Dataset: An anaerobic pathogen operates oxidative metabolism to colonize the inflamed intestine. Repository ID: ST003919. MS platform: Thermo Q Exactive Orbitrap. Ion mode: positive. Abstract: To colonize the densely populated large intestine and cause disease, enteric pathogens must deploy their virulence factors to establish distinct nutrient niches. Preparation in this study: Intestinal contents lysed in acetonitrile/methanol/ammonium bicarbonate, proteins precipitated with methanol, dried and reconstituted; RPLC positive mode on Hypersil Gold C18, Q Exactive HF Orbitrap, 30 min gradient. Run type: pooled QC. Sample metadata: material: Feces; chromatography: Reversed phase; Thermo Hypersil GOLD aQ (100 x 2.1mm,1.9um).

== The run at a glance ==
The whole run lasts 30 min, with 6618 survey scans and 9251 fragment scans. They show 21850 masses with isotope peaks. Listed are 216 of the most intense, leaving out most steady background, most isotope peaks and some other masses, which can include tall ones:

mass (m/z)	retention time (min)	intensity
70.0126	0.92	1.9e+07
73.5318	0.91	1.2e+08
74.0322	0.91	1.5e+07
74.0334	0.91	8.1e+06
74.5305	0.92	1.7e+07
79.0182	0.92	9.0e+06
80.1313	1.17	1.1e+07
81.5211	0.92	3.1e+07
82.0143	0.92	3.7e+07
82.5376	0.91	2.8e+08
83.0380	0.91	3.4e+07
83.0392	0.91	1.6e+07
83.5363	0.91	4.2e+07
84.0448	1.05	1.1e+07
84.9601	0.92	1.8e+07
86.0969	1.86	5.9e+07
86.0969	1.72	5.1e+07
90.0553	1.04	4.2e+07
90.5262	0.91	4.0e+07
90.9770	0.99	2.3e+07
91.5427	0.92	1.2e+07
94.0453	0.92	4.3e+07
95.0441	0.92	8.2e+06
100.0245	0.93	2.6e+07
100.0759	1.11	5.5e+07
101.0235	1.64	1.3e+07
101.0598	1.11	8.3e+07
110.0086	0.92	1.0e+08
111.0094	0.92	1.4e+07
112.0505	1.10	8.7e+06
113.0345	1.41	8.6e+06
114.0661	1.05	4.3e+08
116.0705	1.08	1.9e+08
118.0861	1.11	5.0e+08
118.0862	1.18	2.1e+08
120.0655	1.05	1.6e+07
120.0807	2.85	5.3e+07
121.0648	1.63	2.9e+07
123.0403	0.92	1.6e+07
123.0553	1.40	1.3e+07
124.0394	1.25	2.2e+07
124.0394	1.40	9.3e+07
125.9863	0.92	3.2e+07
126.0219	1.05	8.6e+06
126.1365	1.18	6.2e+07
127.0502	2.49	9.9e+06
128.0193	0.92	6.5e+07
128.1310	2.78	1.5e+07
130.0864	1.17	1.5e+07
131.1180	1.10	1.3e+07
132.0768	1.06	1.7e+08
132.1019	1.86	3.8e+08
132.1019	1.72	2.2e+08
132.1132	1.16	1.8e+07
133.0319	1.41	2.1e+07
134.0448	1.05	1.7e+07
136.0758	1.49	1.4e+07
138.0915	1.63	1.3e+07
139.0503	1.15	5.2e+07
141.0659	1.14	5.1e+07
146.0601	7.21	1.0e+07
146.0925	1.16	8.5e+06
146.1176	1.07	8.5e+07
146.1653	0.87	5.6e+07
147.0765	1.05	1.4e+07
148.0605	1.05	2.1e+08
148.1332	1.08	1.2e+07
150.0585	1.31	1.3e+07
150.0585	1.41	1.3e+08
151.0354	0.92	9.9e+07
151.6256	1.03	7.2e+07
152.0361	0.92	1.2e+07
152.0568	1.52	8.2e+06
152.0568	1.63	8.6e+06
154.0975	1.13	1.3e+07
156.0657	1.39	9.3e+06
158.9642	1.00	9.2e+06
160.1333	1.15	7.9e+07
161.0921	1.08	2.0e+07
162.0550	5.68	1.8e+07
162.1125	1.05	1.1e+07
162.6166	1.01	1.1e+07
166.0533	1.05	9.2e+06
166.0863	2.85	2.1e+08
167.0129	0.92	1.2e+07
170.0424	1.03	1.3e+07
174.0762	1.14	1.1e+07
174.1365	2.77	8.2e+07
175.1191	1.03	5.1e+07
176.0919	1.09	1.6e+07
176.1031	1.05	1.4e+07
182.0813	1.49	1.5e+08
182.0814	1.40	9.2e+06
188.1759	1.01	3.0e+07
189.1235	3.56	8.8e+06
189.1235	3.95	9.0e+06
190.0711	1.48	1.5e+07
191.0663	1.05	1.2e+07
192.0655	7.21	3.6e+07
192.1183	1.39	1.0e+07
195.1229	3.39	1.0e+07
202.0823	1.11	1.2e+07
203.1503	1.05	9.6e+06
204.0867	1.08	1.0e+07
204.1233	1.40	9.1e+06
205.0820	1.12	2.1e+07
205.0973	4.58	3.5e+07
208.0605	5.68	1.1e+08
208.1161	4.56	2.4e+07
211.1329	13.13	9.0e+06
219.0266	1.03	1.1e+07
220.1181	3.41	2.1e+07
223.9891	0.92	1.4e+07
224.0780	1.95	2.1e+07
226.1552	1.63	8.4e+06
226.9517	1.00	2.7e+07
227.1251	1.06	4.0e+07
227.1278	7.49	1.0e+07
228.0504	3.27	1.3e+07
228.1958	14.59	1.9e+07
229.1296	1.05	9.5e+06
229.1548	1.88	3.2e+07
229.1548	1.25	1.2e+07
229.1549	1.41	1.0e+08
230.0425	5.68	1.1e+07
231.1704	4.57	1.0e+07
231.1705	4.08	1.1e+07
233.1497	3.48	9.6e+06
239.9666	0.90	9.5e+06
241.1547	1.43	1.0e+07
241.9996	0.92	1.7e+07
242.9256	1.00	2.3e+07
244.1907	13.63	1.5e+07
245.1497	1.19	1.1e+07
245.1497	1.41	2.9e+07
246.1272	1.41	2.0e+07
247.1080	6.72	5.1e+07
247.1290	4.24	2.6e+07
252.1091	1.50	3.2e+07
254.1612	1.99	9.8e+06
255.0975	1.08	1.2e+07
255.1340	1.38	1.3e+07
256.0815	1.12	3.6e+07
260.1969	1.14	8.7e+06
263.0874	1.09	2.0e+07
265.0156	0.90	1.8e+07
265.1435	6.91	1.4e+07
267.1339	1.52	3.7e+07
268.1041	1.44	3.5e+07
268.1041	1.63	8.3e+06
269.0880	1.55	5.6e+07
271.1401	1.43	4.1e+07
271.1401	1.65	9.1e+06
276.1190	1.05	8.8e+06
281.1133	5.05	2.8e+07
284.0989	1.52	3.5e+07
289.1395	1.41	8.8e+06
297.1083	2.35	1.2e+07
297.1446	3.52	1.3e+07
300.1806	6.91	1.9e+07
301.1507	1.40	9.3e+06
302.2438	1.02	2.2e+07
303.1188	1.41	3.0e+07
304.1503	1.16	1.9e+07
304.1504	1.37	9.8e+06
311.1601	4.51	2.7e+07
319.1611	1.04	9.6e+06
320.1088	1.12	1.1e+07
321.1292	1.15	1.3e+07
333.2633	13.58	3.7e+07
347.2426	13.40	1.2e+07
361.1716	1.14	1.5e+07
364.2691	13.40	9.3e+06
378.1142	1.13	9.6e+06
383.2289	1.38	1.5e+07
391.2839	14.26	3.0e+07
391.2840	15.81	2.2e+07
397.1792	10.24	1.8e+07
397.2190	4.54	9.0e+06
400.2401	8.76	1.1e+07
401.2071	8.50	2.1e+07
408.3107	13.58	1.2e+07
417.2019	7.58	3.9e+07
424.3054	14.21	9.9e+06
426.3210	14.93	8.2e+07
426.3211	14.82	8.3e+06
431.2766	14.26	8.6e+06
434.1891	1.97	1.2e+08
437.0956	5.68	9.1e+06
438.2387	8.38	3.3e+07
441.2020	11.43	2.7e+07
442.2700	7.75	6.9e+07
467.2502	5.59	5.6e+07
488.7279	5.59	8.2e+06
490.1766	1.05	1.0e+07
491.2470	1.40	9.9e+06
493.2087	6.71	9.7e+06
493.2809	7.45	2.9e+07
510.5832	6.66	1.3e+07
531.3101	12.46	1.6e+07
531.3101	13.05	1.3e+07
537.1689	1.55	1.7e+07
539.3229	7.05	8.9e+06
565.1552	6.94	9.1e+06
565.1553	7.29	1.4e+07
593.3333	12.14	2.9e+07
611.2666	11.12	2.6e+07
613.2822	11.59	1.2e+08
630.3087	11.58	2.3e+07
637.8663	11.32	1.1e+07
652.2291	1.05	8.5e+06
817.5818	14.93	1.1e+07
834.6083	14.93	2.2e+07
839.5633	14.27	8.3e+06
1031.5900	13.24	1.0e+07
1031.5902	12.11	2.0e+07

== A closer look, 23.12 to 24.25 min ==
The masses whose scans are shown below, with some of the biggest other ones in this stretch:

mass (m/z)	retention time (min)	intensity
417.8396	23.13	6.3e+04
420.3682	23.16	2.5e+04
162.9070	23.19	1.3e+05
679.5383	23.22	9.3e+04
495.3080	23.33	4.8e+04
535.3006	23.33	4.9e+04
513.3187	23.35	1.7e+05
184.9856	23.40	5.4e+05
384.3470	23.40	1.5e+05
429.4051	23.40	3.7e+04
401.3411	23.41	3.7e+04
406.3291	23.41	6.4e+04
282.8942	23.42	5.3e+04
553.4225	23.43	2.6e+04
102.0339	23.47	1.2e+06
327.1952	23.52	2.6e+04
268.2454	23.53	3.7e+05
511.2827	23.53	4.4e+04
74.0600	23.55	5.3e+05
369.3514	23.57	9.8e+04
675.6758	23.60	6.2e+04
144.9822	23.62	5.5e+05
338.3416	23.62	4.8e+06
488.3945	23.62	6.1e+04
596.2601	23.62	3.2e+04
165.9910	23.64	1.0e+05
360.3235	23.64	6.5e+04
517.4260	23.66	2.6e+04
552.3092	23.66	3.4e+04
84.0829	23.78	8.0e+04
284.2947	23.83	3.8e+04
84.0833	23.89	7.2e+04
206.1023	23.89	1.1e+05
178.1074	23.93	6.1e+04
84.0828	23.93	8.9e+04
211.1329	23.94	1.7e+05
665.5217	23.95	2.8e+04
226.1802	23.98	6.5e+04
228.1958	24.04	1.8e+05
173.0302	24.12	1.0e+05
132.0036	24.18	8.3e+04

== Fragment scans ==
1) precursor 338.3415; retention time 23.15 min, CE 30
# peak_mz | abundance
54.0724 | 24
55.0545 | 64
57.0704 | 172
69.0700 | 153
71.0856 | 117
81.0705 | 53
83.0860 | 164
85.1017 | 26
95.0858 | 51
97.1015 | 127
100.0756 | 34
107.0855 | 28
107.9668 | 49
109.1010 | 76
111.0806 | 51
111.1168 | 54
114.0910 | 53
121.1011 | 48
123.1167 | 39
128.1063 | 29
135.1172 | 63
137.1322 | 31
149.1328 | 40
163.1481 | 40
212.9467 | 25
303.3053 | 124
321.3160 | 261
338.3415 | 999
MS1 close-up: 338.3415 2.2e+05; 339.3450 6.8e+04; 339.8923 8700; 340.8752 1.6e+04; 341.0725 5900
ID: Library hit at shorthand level: FA 22:1 amide | C22H43NO | [M+H]+. Compound class: fatty acid amide.
Peaks: 55.0545 C4H7+ | 57.0704 C4H9+ | 69.0700 C5H9+ | 71.0856 C5H11+ | 81.0705 C6H9+ | 83.0860 C6H11+ | 95.0858 C7H11+ | 97.1015 C7H13+ | 100.0756 C5H10NO+ | 107.0855 C8H11+ | 109.1010 C8H13+ | 111.1168 C8H15+ | 114.0910 C6H12NO+ | 121.1011 C9H13+ | 135.1172 C10H15+ | 149.1328 C11H17+ | 303.3053 C22H39+ | 321.3160 C22H41O+ | 338.3415 C22H44NO+ precursor

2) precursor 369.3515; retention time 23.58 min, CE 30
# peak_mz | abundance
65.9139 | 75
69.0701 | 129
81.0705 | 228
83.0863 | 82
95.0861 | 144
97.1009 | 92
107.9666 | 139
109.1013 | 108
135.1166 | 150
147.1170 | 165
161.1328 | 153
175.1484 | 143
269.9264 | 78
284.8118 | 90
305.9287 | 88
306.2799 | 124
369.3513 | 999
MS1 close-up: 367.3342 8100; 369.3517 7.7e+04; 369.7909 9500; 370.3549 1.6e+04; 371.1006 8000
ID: Composition C27H45+; not identified further. (p = 0.97).
Peaks: 69.0701 C5H9+ | 81.0705 C6H9+ | 83.0863 C6H11+ | 95.0861 C7H11+ | 97.1009 C7H13+ | 109.1013 C8H13+ | 135.1166 C10H15+ | 147.1170 C11H15+ | 161.1328 C12H17+ | 175.1484 C13H19+ | 369.3513 C27H45+ precursor

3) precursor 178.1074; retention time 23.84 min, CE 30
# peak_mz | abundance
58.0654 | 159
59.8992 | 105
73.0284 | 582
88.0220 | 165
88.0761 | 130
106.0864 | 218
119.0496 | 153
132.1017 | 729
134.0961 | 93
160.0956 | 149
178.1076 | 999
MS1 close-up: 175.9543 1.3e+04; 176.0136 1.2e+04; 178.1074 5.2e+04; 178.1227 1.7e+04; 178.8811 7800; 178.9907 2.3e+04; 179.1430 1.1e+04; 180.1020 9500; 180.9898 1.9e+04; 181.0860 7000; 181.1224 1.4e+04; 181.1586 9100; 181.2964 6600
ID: Composition C7H16NO4+; not identified further. (p = 1.00). Likely class: Carboxylic acids and derivatives.
Peaks: 58.0654 C3H8N+ | 73.0284 C3H5O2+ | 88.0761 C4H10NO+ | 106.0864 C4H12NO2+ | 132.1017 C6H14NO2+ | 178.1076 C7H16NO4+ precursor
Ranked candidates for C7H15NO4 [M+H]+: 2-[bis(2-hydroxyethyl)amino]ethyl formate, O=COCCN(CCO)CCO, p=0.31 | other, p=0.69

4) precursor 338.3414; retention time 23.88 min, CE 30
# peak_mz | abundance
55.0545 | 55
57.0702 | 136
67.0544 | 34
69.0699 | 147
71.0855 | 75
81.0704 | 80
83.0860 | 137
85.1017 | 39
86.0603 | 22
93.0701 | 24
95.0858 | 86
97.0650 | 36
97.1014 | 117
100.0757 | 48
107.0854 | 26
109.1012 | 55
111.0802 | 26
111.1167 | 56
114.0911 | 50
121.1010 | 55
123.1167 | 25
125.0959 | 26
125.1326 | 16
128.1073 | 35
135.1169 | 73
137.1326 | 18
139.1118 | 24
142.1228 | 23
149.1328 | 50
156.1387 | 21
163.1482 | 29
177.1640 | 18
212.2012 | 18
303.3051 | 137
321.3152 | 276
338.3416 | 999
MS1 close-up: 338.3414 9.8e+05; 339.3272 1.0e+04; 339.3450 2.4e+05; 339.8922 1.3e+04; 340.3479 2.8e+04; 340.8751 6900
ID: Lipid FA 22:1 amide (C22H43NO, [M+H]+), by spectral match. Double-bond position and branching are not determined. Compound class: fatty acid amide.
Peaks: 55.0545 C4H7+ | 57.0702 C4H9+ | 67.0544 C5H7+ | 69.0699 C5H9+ | 71.0855 C5H11+ | 81.0704 C6H9+ | 83.0860 C6H11+ | 85.1017 C6H13+ | 86.0603 C4H8NO+ | 93.0701 C7H9+ | 95.0858 C7H11+ | 97.0650 C6H9O+ | 97.1014 C7H13+ | 100.0757 C5H10NO+ | 107.0854 C8H11+ | 109.1012 C8H13+ | 111.0802 C7H11O+ | 111.1167 C8H15+ | 114.0911 C6H12NO+ | 121.1010 C9H13+ | 123.1167 C9H15+ | 125.0959 C8H13O+ | 125.1326 C9H17+ | 128.1073 C7H14NO+ | 135.1169 C10H15+ | 137.1326 C10H17+ | 139.1118 C9H15O+ | 142.1228 C8H16NO+ | 149.1328 C11H17+ | 156.1387 C9H18NO+ | 163.1482 C12H19+ | 177.1640 C13H21+ | 212.2012 C13H26NO+ | 303.3051 C22H39+ | 321.3152 C22H41O+ | 338.3416 C22H44NO+ precursor

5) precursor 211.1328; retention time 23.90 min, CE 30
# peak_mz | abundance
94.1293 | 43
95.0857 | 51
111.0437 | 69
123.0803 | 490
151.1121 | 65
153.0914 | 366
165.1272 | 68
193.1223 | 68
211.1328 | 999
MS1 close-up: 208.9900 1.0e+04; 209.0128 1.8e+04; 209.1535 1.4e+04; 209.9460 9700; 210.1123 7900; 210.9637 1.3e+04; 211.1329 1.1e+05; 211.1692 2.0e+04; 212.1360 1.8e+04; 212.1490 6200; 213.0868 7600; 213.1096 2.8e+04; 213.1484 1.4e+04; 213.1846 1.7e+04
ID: Ion C12H19O3+, likely [M+H]+ of C12H18O3; structure open. (p = 0.80).
Peaks: 95.0857 C7H11+ | 111.0437 C6H7O2+ | 123.0803 C8H11O+ | 151.1121 C10H15O+ | 153.0914 C9H13O2+ | 165.1272 C11H17O+ | 193.1223 C12H17O2+ | 211.1328 C12H19O3+ precursor

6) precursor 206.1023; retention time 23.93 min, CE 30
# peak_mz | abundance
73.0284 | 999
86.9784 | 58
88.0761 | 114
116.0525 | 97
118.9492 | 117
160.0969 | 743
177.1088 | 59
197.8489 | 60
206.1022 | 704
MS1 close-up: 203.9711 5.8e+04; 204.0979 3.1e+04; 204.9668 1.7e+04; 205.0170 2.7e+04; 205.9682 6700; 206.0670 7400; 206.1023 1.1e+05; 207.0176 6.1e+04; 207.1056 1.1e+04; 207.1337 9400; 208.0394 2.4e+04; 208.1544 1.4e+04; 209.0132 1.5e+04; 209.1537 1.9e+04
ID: Ion C8H16NO5+, likely [M+H]+ of C8H15NO5; structure open. (p = 0.87). Likely class: Carboxylic acids and derivatives.
Peaks: 73.0284 C3H5O2+ | 88.0761 C4H10NO+ | 160.0969 C7H14NO3+ | 206.1022 C8H16NO5+ precursor
Ranked candidates for C8H15NO5 [M+H]+: O=COCCN(CCO)CCOC=O (in silico), p=0.12 | other, p=0.88

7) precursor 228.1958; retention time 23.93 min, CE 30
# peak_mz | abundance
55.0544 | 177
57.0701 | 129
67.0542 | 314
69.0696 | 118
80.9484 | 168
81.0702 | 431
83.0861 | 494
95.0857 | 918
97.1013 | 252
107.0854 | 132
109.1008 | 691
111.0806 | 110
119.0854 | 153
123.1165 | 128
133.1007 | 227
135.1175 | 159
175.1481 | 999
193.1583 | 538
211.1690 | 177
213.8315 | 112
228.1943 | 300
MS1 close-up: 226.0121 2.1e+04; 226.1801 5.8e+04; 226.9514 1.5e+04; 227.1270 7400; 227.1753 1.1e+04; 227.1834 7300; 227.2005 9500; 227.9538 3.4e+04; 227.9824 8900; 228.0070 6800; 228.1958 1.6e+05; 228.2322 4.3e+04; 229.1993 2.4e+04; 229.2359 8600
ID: Composition C13H26NO2+; not identified further. (p = 1.00). Likely class: Fatty Acyls.
Peaks: 55.0544 C4H7+ | 57.0701 C4H9+ | 67.0542 C5H7+ | 69.0696 C5H9+ | 81.0702 C6H9+ | 83.0861 C6H11+ | 95.0857 C7H11+ | 97.1013 C7H13+ | 107.0854 C8H11+ | 109.1008 C8H13+ | 111.0806 C7H11O+ | 119.0854 C9H11+ | 123.1165 C9H15+ | 133.1007 C10H13+ | 135.1175 C10H15+ | 175.1481 C13H19+ | 193.1583 C13H21O+ | 211.1690 C13H23O2+ | 228.1943 C13H26NO2+ precursor

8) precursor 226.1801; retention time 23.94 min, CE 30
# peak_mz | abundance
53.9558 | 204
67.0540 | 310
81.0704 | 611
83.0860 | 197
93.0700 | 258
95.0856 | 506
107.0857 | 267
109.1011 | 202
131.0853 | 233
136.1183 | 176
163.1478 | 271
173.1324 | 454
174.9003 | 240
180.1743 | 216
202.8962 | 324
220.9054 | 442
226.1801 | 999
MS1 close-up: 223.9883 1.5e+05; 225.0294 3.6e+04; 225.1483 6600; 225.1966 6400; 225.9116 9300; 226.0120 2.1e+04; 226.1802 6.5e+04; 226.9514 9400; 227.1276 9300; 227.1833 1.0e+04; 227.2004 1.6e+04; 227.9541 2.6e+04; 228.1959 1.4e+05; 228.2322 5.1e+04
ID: Composition C13H24NO2+; not identified further. (p = 0.98).
Peaks: 67.0540 C5H7+ | 81.0704 C6H9+ | 83.0860 C6H11+ | 93.0700 C7H9+ | 95.0856 C7H11+ | 107.0857 C8H11+ | 109.1011 C8H13+ | 131.0853 C10H11+ | 163.1478 C12H19+ | 173.1324 C13H17+ | 180.1743 C12H22N+ | 226.1801 C13H24NO2+ precursor

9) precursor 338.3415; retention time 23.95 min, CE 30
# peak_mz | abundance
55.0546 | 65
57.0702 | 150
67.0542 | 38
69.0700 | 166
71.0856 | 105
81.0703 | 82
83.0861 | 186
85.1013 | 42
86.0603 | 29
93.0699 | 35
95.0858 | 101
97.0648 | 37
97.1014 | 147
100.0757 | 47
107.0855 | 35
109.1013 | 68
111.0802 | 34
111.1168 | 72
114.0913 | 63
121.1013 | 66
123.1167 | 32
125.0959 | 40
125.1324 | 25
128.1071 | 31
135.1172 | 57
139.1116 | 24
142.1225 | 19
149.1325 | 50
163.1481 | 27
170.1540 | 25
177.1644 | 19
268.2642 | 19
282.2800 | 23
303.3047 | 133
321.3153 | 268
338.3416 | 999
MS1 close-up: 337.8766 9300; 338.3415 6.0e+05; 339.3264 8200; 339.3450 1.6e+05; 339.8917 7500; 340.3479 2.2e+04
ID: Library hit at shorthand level: FA 22:1 amide | C22H43NO | [M+H]+. The chain is known only by its carbons and double bonds. Belongs to fatty acid amide.
Peaks: 55.0546 C4H7+ | 57.0702 C4H9+ | 67.0542 C5H7+ | 69.0700 C5H9+ | 71.0856 C5H11+ | 81.0703 C6H9+ | 83.0861 C6H11+ | 85.1013 C6H13+ | 86.0603 C4H8NO+ | 93.0699 C7H9+ | 95.0858 C7H11+ | 97.0648 C6H9O+ | 97.1014 C7H13+ | 100.0757 C5H10NO+ | 107.0855 C8H11+ | 109.1013 C8H13+ | 111.0802 C7H11O+ | 111.1168 C8H15+ | 114.0913 C6H12NO+ | 121.1013 C9H13+ | 123.1167 C9H15+ | 125.0959 C8H13O+ | 125.1324 C9H17+ | 128.1071 C7H14NO+ | 135.1172 C10H15+ | 139.1116 C9H15O+ | 142.1225 C8H16NO+ | 149.1325 C11H17+ | 163.1481 C12H19+ | 170.1540 C10H20NO+ | 177.1644 C13H21+ | 303.3047 C22H39+ | 321.3153 C22H41O+ | 338.3416 C22H44NO+ precursor

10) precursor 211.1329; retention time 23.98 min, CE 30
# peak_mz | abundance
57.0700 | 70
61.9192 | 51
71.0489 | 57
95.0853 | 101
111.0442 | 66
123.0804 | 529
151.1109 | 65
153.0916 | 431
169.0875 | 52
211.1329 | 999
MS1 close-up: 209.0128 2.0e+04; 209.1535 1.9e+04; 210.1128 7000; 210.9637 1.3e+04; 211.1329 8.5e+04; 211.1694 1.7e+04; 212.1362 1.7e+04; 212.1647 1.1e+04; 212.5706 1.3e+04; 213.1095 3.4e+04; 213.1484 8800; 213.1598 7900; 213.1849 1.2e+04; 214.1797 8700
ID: Ion C12H19O3+, likely [M+H]+ of C12H18O3; structure open. (p = 0.79).
Peaks: 57.0700 C4H9+ | 71.0489 C4H7O+ | 95.0853 C7H11+ | 111.0442 C6H7O2+ | 123.0804 C8H11O+ | 151.1109 C10H15O+ | 153.0916 C9H13O2+ | 211.1329 C12H19O3+ precursor

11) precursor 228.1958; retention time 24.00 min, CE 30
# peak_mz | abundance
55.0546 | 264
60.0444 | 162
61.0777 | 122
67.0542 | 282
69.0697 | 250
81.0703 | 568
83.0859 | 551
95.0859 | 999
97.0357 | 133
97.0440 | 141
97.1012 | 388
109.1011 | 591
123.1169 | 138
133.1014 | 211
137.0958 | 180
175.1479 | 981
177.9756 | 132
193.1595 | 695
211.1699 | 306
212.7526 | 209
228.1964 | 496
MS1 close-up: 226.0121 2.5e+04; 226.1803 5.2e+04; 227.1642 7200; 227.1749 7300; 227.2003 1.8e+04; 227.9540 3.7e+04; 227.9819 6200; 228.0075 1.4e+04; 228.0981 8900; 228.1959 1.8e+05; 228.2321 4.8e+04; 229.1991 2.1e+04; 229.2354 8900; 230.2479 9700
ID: Composition C13H26NO2+; not identified further. (p = 1.00). Likely class: Fatty Acyls.
Peaks: 55.0546 C4H7+ | 60.0444 C2H6NO+ | 67.0542 C5H7+ | 69.0697 C5H9+ | 81.0703 C6H9+ | 83.0859 C6H11+ | 95.0859 C7H11+ | 97.1012 C7H13+ | 109.1011 C8H13+ | 123.1169 C9H15+ | 133.1014 C10H13+ | 175.1479 C13H19+ | 193.1595 C13H21O+ | 211.1699 C13H23O2+ | 228.1964 C13H26NO2+ precursor

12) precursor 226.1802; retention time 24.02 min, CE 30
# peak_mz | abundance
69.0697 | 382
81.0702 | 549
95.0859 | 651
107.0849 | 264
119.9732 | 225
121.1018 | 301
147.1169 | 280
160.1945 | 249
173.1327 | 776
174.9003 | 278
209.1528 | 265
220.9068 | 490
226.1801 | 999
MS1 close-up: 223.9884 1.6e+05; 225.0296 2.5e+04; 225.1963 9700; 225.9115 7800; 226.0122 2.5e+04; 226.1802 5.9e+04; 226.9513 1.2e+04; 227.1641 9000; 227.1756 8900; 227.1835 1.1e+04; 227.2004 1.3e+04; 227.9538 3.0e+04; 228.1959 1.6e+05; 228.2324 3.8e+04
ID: Composition C13H24NO2+; not identified further. (p = 0.99).
Peaks: 69.0697 C5H9+ | 81.0702 C6H9+ | 95.0859 C7H11+ | 107.0849 C8H11+ | 121.1018 C9H13+ | 147.1169 C11H15+ | 173.1327 C13H17+ | 209.1528 C13H21O2+ | 226.1801 C13H24NO2+ precursor

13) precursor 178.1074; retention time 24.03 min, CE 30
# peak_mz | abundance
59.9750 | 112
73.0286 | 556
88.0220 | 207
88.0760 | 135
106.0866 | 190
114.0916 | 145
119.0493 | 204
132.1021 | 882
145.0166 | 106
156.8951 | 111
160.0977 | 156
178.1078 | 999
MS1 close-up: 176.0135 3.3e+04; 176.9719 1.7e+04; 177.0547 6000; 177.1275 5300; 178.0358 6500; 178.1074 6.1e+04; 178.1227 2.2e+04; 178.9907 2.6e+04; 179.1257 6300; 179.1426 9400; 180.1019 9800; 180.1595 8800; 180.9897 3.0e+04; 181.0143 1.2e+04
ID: Composition C7H16NO4+; not identified further. (p = 1.00). Likely class: Carboxylic acids and derivatives.
Peaks: 73.0286 C3H5O2+ | 88.0760 C4H10NO+ | 106.0866 C4H12NO2+ | 114.0916 C6H12NO+ | 132.1021 C6H14NO2+ | 160.0977 C7H14NO3+ | 178.1078 C7H16NO4+ precursor
Ranked candidates for C7H15NO4 [M+H]+: 2-[bis(2-hydroxyethyl)amino]ethyl formate, O=COCCN(CCO)CCO, p=0.31 | other, p=0.69

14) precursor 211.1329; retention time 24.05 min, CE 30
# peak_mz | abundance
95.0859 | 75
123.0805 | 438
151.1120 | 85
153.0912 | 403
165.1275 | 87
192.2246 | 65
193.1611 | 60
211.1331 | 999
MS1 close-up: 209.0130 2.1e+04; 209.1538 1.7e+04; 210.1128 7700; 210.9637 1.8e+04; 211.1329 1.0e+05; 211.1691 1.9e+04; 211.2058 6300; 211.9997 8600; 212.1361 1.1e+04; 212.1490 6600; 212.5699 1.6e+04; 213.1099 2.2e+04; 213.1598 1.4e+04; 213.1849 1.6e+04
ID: Ion C12H19O3+, likely [M+H]+ of C12H18O3; structure open. (p = 0.79).
Peaks: 95.0859 C7H11+ | 123.0805 C8H11O+ | 151.1120 C10H15O+ | 153.0912 C9H13O2+ | 165.1275 C11H17O+ | 211.1331 C12H19O3+ precursor

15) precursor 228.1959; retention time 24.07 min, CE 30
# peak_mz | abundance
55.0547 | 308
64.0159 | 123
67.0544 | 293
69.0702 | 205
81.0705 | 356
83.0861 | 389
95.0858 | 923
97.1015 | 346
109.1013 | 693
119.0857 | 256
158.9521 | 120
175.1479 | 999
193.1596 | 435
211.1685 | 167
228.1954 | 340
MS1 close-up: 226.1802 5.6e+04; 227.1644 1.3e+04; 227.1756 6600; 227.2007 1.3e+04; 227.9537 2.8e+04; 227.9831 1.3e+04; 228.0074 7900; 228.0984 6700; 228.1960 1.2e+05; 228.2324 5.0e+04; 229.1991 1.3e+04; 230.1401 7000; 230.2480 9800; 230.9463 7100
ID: Composition C13H26NO2+; not identified further. (p = 1.00).
Peaks: 55.0547 C4H7+ | 67.0544 C5H7+ | 69.0702 C5H9+ | 81.0705 C6H9+ | 83.0861 C6H11+ | 95.0858 C7H11+ | 97.1015 C7H13+ | 109.1013 C8H13+ | 119.0857 C9H11+ | 175.1479 C13H19+ | 193.1596 C13H21O+ | 211.1685 C13H23O2+ | 228.1954 C13H26NO2+ precursor

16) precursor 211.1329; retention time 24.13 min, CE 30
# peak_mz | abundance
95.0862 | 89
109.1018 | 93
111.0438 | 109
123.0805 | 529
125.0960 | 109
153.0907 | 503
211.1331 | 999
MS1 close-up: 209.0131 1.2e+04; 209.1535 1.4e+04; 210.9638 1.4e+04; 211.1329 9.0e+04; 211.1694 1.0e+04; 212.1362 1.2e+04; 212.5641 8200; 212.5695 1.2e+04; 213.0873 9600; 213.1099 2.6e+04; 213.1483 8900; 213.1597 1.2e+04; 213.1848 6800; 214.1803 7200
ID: Composition C12H19O3+; not identified further. (p = 1.00).
Peaks: 95.0862 C7H11+ | 109.1018 C8H13+ | 111.0438 C6H7O2+ | 123.0805 C8H11O+ | 125.0960 C8H13O+ | 153.0907 C9H13O2+ | 211.1331 C12H19O3+ precursor

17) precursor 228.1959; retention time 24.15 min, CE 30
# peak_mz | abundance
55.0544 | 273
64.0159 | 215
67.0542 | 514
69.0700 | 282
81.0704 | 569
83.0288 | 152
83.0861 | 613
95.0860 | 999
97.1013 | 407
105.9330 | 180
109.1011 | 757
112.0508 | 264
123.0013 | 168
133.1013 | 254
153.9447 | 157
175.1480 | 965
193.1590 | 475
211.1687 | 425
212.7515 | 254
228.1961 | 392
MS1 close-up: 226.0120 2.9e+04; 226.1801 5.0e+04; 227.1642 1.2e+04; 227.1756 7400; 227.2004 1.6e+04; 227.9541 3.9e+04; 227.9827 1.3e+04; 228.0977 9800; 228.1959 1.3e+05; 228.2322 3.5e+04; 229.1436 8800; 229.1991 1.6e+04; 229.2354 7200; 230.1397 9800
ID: Composition C13H26NO2+; not identified further. (p = 1.00).
Peaks: 55.0544 C4H7+ | 67.0542 C5H7+ | 69.0700 C5H9+ | 81.0704 C6H9+ | 83.0861 C6H11+ | 95.0860 C7H11+ | 97.1013 C7H13+ | 109.1011 C8H13+ | 133.1013 C10H13+ | 175.1480 C13H19+ | 193.1590 C13H21O+ | 211.1687 C13H23O2+ | 228.1961 C13H26NO2+ precursor

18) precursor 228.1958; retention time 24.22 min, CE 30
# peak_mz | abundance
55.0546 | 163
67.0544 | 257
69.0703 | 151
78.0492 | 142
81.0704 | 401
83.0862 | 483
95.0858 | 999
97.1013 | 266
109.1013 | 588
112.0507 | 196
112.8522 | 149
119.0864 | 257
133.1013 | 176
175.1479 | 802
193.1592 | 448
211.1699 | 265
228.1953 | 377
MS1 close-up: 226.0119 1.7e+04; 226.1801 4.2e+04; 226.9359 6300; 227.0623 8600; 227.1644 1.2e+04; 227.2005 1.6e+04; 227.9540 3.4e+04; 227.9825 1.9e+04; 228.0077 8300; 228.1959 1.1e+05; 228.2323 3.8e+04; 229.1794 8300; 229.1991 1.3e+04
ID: Composition C13H26NO2+; not identified further. (p = 1.00).
Peaks: 55.0546 C4H7+ | 67.0544 C5H7+ | 69.0703 C5H9+ | 81.0704 C6H9+ | 83.0862 C6H11+ | 95.0858 C7H11+ | 97.1013 C7H13+ | 109.1013 C8H13+ | 119.0864 C9H11+ | 133.1013 C10H13+ | 175.1479 C13H19+ | 193.1592 C13H21O+ | 211.1699 C13H23O2+ | 228.1953 C13H26NO2+ precursor

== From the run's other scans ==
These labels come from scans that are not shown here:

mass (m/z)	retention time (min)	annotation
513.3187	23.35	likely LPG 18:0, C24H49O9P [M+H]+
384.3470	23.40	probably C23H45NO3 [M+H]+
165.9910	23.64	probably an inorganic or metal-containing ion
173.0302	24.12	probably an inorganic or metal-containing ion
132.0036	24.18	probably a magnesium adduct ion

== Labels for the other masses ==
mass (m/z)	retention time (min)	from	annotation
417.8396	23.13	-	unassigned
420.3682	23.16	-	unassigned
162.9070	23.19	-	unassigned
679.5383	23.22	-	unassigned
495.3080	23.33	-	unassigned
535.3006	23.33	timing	probably [M+Na]+ of the molecule that gives 513.3187 (likely LPG 18:0)
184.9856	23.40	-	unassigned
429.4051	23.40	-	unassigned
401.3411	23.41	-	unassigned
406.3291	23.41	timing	probably [M+Na]+ of the molecule that gives 384.3470 (C23H45NO3)
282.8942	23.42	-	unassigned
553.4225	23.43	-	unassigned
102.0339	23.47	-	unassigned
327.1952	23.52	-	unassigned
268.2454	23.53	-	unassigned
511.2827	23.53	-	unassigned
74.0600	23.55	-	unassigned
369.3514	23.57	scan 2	C27H45+
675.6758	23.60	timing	probably [2M+H]+ of the molecule that gives 338.3416 (putatively FA 22:1 amide), usually a lab contaminant
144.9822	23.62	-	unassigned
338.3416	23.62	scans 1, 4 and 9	putatively FA 22:1 amide, C22H43NO [M+H]+, usually a lab contaminant
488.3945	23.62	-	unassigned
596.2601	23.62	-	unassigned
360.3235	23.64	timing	probably [M+Na]+ of the molecule that gives 338.3416 (putatively FA 22:1 amide), usually a lab contaminant
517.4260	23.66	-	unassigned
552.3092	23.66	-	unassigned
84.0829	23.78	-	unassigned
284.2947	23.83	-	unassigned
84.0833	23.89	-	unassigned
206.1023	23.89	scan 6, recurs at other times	probably C8H15NO5 [M+H]+ (perhaps background, or a peak's tail)
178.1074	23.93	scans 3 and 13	C7H16NO4+
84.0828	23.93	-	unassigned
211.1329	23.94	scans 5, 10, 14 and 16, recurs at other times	probably C12H18O3 [M+H]+ (perhaps background, or a peak's tail)
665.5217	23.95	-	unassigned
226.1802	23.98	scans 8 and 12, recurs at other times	C13H24NO2+ (perhaps background, or a peak's tail)
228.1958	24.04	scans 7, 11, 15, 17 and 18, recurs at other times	C13H26NO2+ (perhaps background, or a peak's tail)

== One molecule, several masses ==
- At 23.35 min, 2 masses probably come from one molecule, likely LPG 18:0 (C24H49O9P): 513.3187 [M+H]+ and 535.3006 [M+Na]+.
- At 23.40 min, 2 masses probably come from one molecule, C23H45NO3: 384.3470 [M+H]+ and 406.3291 [M+Na]+.
- At 23.62 min, 3 masses probably come from one molecule, putatively FA 22:1 amide (C22H43NO), usually a lab contaminant: 338.3416 [M+H]+, 360.3235 [M+Na]+ and 675.6758 [2M+H]+.